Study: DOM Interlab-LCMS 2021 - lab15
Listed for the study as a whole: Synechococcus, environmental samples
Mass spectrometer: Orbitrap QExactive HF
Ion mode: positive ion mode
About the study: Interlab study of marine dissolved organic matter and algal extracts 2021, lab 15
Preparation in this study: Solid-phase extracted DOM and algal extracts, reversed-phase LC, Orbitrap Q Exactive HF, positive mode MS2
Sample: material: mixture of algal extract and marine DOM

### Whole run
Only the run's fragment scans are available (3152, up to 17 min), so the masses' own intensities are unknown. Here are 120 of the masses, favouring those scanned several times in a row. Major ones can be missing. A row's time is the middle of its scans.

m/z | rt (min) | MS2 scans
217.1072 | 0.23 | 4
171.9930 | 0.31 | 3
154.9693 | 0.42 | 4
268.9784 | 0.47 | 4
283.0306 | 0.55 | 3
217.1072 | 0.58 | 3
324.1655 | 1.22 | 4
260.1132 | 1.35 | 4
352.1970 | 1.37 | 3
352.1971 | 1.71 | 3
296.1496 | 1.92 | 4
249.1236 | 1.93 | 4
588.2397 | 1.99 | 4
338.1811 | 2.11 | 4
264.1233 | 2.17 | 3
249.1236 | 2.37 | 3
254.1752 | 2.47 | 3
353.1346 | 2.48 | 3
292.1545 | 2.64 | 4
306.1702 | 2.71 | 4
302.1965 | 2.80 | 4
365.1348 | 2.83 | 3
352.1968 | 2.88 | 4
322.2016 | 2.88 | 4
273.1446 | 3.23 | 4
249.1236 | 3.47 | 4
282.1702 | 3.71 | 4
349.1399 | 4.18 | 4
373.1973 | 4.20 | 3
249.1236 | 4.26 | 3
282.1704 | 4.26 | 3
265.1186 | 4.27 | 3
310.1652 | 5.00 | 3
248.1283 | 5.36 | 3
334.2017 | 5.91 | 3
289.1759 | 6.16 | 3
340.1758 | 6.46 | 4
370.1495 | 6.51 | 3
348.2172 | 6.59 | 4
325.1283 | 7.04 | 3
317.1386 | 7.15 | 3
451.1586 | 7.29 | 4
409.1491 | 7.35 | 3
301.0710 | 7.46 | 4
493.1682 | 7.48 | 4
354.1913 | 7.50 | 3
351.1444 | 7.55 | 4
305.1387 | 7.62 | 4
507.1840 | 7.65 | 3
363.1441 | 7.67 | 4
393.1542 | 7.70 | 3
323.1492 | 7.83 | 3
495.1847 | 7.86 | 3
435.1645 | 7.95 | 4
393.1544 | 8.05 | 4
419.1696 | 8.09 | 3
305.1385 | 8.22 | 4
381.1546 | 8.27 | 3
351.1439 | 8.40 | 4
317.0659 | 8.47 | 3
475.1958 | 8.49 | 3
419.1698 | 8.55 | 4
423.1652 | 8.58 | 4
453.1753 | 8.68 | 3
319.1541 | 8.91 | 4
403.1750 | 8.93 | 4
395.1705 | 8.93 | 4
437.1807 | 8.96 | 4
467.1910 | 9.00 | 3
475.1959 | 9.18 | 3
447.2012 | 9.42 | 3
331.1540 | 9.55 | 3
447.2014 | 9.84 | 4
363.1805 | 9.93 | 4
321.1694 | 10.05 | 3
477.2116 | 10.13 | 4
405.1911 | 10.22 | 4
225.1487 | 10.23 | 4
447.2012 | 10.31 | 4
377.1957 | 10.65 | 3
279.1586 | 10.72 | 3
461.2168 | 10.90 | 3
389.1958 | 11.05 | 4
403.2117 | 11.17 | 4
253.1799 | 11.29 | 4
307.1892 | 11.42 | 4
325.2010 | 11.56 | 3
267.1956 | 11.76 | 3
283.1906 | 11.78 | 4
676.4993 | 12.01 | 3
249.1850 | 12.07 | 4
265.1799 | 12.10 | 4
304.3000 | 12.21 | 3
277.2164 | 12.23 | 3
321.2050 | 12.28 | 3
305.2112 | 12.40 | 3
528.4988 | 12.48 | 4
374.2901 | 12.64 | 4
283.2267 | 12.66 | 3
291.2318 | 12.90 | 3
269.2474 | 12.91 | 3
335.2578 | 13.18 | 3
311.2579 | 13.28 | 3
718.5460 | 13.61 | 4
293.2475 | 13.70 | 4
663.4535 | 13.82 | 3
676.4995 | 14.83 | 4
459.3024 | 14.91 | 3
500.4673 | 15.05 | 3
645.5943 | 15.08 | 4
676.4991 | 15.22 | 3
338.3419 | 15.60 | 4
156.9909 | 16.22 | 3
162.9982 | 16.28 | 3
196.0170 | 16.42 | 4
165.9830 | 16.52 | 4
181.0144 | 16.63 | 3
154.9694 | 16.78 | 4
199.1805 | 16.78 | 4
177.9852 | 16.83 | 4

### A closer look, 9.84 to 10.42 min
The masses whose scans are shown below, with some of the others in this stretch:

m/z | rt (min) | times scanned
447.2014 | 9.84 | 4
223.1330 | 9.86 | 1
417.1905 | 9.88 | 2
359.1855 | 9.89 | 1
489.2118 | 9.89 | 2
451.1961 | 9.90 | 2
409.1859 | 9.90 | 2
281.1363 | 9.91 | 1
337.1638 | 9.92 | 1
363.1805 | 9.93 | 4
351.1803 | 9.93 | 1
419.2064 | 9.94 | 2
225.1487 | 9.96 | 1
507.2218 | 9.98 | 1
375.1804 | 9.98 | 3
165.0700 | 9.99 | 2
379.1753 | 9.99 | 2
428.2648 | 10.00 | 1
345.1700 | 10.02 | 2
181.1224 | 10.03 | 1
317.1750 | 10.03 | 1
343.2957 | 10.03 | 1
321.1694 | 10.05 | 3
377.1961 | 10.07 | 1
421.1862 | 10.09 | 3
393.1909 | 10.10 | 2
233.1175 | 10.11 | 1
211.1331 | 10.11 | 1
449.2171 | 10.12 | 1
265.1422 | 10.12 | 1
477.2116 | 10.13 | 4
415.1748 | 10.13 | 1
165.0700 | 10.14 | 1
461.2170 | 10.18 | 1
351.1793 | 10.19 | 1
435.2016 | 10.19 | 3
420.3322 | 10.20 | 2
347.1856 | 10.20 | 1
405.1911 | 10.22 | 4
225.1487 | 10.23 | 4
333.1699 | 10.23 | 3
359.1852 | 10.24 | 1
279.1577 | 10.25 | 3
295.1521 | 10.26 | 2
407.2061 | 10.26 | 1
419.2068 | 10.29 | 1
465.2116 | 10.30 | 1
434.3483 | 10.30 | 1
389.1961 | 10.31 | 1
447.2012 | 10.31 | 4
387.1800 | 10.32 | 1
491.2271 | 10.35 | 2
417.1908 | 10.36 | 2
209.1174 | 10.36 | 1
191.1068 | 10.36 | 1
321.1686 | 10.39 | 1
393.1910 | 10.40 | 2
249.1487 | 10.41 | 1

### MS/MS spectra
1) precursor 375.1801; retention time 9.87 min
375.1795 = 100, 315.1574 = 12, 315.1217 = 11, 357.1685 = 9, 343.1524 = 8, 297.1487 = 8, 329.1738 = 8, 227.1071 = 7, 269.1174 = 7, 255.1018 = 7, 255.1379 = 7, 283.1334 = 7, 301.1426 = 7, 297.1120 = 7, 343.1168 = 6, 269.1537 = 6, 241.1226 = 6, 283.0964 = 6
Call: Ion C21H27O6+, likely [M+H]+ of C21H26O6; structure open. Confidence 0.72.
Peak assignments:
227.1071: C15H15O2+
241.1226: C16H17O2+
255.1018: C16H15O3+
255.1379: C17H19O2+
269.1174: C17H17O3+
269.1537: C18H21O2+
283.1334: C18H19O3+
297.1120: C18H17O4+
297.1487: C19H21O3+
375.1795: C21H27O6+ precursor

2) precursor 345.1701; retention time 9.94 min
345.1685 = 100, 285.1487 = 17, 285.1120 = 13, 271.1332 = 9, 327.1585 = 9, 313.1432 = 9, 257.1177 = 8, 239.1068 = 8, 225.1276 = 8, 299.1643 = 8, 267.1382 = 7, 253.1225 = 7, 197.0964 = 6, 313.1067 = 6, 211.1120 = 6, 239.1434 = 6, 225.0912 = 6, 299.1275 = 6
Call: Losses from the precursor: CH2O2 to 299.1643, C2H4O2 to 285.1487.

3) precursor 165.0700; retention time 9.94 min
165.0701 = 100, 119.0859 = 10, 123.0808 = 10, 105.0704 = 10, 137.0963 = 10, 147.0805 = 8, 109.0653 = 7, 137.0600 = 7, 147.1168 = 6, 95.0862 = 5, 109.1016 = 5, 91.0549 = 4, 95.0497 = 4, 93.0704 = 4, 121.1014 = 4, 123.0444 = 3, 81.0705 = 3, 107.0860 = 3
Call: Fragments with one fitting formula: 91.0549 C7H7+. Often a marker: 91.0549 (benzyl or tropylium); isomers are possible.

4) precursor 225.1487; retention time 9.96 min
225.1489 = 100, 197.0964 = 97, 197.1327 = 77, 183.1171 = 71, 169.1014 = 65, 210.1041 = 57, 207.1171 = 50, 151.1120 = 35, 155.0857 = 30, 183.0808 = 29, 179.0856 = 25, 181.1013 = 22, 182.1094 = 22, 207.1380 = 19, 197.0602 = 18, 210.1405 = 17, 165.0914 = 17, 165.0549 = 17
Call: Ion C13H21O3+, likely [M+H]+ of C13H20O3; structure open.

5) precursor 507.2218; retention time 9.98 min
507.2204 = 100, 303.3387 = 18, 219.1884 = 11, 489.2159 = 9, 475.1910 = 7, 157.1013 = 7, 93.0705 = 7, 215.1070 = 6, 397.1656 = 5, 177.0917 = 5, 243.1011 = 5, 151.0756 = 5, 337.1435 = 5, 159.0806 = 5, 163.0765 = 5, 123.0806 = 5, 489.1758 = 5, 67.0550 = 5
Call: Fragments with one fitting formula: 159.0806 C11H11O+, 157.1013 C12H13+, 123.0806 C8H11O+, 93.0705 C7H9+.

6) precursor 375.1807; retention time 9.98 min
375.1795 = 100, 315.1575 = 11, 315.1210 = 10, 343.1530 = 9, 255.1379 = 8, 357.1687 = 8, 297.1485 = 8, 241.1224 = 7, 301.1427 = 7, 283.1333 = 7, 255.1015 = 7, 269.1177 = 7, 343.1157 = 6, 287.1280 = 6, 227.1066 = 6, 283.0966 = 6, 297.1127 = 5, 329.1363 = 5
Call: Composition C21H27O6+; not identified further. Confidence 1.00.
Peak assignments:
227.1066: C15H15O2+
241.1224: C16H17O2+
255.1015: C16H15O3+
255.1379: C17H19O2+
269.1177: C17H17O3+
283.1333: C18H19O3+
287.1280: C17H19O4+
297.1127: C18H17O4+
297.1485: C19H21O3+
375.1795: C21H27O6+ precursor

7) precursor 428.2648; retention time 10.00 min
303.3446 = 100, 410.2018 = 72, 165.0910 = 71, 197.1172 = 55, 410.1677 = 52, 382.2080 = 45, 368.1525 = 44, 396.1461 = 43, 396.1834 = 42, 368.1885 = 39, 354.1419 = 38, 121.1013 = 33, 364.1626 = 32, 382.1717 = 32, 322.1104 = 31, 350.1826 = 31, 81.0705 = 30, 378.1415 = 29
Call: Tentative composition C22H38NO7+. A better scan would help confirm this.

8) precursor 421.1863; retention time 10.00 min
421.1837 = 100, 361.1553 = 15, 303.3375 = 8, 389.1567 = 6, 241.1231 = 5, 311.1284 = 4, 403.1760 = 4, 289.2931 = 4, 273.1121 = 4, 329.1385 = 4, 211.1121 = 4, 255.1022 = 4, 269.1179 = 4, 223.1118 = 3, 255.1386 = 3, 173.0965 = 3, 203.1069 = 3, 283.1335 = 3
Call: Losses from the precursor: H2O to 403.1760, C6H12O6 to 241.1231.

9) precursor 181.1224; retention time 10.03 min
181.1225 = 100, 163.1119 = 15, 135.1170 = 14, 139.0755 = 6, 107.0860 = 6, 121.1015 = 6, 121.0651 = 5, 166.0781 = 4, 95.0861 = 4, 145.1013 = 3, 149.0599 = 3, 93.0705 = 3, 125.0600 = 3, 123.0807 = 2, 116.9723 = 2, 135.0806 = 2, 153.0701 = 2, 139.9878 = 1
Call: [M+H]+ of C11H16O2, probably Dihydroactinidiolide, CC1(C)CCCC2(C)OC(=O)C=C12. Confidence 0.81. Likely class: Benzofurans.
Peak assignments:
93.0705: C7H9+
95.0861: C7H11+
107.0860: C8H11+
121.0651: C8H9O+
121.1015: C9H13+
123.0807: C8H11O+
125.0600: C7H9O2+
135.0806: C9H11O+
135.1170: C10H15+
139.0755: C8H11O2+
145.1013: C11H13+
163.1119: C11H15O+
181.1225: C11H17O2+ precursor
Chance of each structure for C11H16O2 [M+H]+:
Dihydroactinidiolide, CC1(C)CCCC2(C)OC(=O)C=C12, p=0.81
other, p=0.19

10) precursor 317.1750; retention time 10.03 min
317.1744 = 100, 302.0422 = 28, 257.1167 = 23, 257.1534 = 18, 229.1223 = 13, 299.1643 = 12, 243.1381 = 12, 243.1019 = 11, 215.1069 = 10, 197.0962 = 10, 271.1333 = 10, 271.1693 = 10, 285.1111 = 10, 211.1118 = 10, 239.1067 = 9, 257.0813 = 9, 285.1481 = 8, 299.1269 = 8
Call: Composition C19H25O4+; not identified further. Confidence 0.99.
Peak assignments:
197.0962: C14H13O+
211.1118: C15H15O+
215.1069: C14H15O2+
229.1223: C15H17O2+
239.1067: C16H15O2+
243.1019: C15H15O3+
243.1381: C16H19O2+
257.1534: C17H21O2+
271.1333: C17H19O3+
271.1693: C18H23O2+
299.1643: C19H23O3+
317.1744: C19H25O4+ precursor

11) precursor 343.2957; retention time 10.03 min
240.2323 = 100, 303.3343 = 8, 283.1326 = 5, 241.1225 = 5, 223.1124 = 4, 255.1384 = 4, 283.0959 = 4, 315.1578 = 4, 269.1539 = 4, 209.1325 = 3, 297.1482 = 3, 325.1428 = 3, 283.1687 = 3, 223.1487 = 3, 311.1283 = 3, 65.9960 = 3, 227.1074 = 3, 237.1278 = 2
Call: Tentative composition C19H39N2O3+. A better scan would help confirm this. Confidence 0.83.
Peak assignments:
240.2323: C15H30NO+

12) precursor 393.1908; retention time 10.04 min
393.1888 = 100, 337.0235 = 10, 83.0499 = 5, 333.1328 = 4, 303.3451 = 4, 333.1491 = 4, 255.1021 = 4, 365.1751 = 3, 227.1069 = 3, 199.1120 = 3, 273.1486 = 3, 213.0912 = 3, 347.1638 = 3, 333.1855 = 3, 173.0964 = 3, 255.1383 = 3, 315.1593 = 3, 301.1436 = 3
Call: Fragments with one fitting formula: 83.0499 C5H7O+.

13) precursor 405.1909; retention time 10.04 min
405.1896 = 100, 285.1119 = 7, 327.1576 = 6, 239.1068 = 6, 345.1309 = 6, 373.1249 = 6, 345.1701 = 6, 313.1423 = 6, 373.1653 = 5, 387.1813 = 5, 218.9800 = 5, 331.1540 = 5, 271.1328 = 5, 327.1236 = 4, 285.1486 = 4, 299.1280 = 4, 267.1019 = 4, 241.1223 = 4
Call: Ion C22H29O7+, likely [M+H]+ of C22H28O7; structure open. Confidence 0.86.
Peak assignments:
239.1068: C16H15O2+
241.1223: C16H17O2+
271.1328: C17H19O3+
285.1486: C18H21O3+
299.1280: C18H19O4+
327.1236: C19H19O5+
331.1540: C19H23O5+
345.1701: C20H25O5+
373.1653: C21H25O6+
387.1813: C22H27O6+
405.1896: C22H29O7+ precursor

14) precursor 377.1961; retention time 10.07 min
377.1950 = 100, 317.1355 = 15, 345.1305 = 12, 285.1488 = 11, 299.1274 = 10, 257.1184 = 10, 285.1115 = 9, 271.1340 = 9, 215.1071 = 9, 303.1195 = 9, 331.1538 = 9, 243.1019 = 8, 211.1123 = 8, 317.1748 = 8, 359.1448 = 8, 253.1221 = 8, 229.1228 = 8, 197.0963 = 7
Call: Ion C21H29O6+, likely [M+H]+ of C21H28O6; structure open. Confidence 0.82.
Peak assignments:
197.0963: C14H13O+
211.1123: C15H15O+
215.1071: C14H15O2+
229.1228: C15H17O2+
243.1019: C15H15O3+
257.1184: C16H17O3+
271.1340: C17H19O3+
285.1488: C18H21O3+
317.1748: C19H25O4+
377.1950: C21H29O6+ precursor

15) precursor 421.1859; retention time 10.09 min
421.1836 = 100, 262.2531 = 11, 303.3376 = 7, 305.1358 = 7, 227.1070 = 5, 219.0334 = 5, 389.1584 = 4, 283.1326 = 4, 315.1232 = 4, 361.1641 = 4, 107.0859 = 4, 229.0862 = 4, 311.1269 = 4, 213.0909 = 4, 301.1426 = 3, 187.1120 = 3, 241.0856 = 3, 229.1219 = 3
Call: Fragments with one fitting formula: 107.0859 C8H11+.

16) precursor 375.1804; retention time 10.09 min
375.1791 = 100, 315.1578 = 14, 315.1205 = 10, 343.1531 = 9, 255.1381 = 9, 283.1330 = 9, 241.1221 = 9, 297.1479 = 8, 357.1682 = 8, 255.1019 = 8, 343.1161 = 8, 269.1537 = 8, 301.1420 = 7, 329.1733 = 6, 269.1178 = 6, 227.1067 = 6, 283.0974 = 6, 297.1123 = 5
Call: Ion C21H27O6+, likely [M+H]+ of C21H26O6; structure open. Confidence 0.72.
Peak assignments:
227.1067: C15H15O2+
241.1221: C16H17O2+
255.1019: C16H15O3+
255.1381: C17H19O2+
269.1178: C17H17O3+
269.1537: C18H21O2+
283.1330: C18H19O3+
297.1123: C18H17O4+
375.1791: C21H27O6+ precursor

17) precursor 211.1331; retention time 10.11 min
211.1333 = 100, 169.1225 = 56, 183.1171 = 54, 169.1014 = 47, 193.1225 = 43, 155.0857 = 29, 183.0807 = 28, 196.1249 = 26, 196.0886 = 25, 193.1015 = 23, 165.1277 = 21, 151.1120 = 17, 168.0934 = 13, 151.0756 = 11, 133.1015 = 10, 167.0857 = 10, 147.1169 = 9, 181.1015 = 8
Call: Ion C12H19O3+, likely [M+H]+ of C12H18O3; structure open.

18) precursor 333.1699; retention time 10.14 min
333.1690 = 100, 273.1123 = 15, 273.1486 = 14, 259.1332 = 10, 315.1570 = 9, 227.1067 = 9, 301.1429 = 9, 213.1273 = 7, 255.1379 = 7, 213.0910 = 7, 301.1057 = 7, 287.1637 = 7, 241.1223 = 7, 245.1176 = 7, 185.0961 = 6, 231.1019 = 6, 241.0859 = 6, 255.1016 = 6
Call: Composition C19H25O5+; not identified further. Confidence 1.00.
Peak assignments:
185.0961: C13H13O+
213.0910: C14H13O2+
213.1273: C15H17O+
227.1067: C15H15O2+
231.1019: C14H15O3+
241.1223: C16H17O2+
245.1176: C15H17O3+
255.1016: C16H15O3+
255.1379: C17H19O2+
259.1332: C16H19O3+
273.1123: C16H17O4+
273.1486: C17H21O3+
333.1690: C19H25O5+ precursor

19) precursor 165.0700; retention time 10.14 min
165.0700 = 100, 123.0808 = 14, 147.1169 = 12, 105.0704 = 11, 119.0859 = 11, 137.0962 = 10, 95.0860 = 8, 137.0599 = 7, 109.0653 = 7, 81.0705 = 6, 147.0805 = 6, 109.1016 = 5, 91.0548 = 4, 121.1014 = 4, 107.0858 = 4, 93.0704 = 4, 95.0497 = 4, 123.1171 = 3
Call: Fragments with one fitting formula: 91.0548 C7H7+. Often a marker: 91.0548 (benzyl or tropylium); isomers are possible.

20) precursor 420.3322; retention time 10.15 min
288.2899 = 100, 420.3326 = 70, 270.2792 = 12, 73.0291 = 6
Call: Tentative composition C22H46NO6+. Confidence 0.81.
Peak assignments:
73.0291: C3H5O2+
270.2792: C17H36NO+
288.2899: C17H38NO2+
420.3326: C22H46NO6+ precursor

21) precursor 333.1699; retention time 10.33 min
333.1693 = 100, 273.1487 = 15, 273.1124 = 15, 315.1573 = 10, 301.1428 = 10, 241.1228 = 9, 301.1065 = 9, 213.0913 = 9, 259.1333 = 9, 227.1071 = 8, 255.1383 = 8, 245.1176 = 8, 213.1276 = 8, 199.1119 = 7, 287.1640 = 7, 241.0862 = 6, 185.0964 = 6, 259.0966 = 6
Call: Composition C19H25O5+; not identified further. Confidence 1.00.
Peak assignments:
185.0964: C13H13O+
199.1119: C14H15O+
213.0913: C14H13O2+
213.1276: C15H17O+
227.1071: C15H15O2+
241.1228: C16H17O2+
245.1176: C15H17O3+
255.1383: C17H19O2+
259.0966: C15H15O4+
259.1333: C16H19O3+
273.1124: C16H17O4+
273.1487: C17H21O3+
287.1640: C18H23O3+
333.1693: C19H25O5+ precursor

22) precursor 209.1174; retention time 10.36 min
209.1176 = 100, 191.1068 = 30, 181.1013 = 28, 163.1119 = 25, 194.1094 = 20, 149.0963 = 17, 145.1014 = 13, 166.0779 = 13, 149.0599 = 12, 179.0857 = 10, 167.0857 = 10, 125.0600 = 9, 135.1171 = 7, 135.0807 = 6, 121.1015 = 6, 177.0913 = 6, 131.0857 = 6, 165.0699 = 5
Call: Composition C12H17O3+; not identified further. Confidence 1.00.
Peak assignments:
121.1015: C9H13+
125.0600: C7H9O2+
131.0857: C10H11+
135.0807: C9H11O+
135.1171: C10H15+
145.1014: C11H13+
149.0599: C9H9O2+
149.0963: C10H13O+
163.1119: C11H15O+
177.0913: C11H13O2+
191.1068: C12H15O2+
209.1176: C12H17O3+ precursor

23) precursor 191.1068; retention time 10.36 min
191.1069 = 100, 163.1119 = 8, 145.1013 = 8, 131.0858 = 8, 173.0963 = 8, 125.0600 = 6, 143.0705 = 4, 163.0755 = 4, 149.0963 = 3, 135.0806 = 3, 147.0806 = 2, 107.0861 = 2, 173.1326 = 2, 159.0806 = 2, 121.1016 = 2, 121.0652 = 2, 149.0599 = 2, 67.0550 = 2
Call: Composition C12H15O2+; not identified further. Confidence 1.00.
Peak assignments:
67.0550: C5H7+
107.0861: C8H11+
121.0652: C8H9O+
121.1016: C9H13+
125.0600: C7H9O2+
131.0858: C10H11+
135.0806: C9H11O+
145.1013: C11H13+
147.0806: C10H11O+
149.0599: C9H9O2+
149.0963: C10H13O+
159.0806: C11H11O+
163.0755: C10H11O2+
163.1119: C11H15O+
173.0963: C12H13O+
191.1069: C12H15O2+ precursor

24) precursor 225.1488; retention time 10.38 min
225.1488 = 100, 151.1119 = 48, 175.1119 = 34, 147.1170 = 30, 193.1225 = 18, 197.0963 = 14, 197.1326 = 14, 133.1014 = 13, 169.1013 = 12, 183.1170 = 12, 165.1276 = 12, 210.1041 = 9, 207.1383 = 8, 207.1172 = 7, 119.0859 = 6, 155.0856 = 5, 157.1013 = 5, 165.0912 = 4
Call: Ion C13H21O3+, likely [M+H]+ of C13H20O3; structure open. Confidence 0.93.
Peak assignments:
119.0859: C9H11+
133.1014: C10H13+
147.1170: C11H15+
151.1119: C10H15O+
155.0856: C12H11+
157.1013: C12H13+
165.0912: C10H13O2+
165.1276: C11H17O+
175.1119: C12H15O+
193.1225: C12H17O2+
207.1383: C13H19O2+
225.1488: C13H21O3+ precursor

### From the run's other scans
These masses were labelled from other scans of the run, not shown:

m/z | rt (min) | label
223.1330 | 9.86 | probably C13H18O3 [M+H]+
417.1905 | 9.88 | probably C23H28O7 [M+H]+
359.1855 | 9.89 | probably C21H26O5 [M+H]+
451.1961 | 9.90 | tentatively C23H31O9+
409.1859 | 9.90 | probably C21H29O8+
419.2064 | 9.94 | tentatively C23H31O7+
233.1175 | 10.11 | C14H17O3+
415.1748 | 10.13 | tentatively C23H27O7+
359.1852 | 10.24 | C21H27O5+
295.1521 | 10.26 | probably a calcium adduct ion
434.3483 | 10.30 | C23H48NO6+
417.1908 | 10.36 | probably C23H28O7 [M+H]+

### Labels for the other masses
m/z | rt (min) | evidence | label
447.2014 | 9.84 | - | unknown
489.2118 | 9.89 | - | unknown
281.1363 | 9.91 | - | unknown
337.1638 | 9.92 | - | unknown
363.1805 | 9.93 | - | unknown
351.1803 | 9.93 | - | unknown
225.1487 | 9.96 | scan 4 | probably C13H20O3 [M+H]+
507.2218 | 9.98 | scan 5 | unknown
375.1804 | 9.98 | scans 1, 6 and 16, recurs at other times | probably C21H26O6 [M+H]+ (perhaps background, or a peak's tail)
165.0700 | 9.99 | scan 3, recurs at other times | unknown (perhaps background, or a peak's tail)
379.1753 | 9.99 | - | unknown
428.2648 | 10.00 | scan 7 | tentatively C22H38NO7+
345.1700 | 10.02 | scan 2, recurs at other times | unknown (perhaps background, or a peak's tail)
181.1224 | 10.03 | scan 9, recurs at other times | likely Dihydroactinidiolide, C11H16O2 [M+H]+ (perhaps background, or a peak's tail)
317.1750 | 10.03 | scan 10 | C19H25O4+
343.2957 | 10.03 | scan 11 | tentatively C19H39N2O3+
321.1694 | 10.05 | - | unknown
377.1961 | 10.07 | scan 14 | probably C21H28O6 [M+H]+
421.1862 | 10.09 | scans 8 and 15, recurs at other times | unknown (perhaps background, or a peak's tail)
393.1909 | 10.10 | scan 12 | unknown
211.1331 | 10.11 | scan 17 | probably C12H18O3 [M+H]+
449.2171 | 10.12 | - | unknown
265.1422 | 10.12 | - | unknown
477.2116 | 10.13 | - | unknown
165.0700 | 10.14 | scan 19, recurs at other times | unknown (perhaps background, or a peak's tail)
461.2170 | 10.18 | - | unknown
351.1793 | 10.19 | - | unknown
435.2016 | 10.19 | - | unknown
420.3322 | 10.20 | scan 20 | tentatively C22H46NO6+
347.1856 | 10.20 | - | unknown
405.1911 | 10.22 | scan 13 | probably C22H28O7 [M+H]+
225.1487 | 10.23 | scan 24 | probably C13H20O3 [M+H]+
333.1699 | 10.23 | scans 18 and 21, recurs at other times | C19H25O5+ (perhaps background, or a peak's tail)
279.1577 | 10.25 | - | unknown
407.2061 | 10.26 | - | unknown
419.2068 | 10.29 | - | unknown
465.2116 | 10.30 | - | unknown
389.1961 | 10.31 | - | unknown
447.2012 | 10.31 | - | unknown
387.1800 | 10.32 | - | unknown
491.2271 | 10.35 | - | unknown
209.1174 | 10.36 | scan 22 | C12H17O3+
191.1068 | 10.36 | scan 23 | C12H15O2+
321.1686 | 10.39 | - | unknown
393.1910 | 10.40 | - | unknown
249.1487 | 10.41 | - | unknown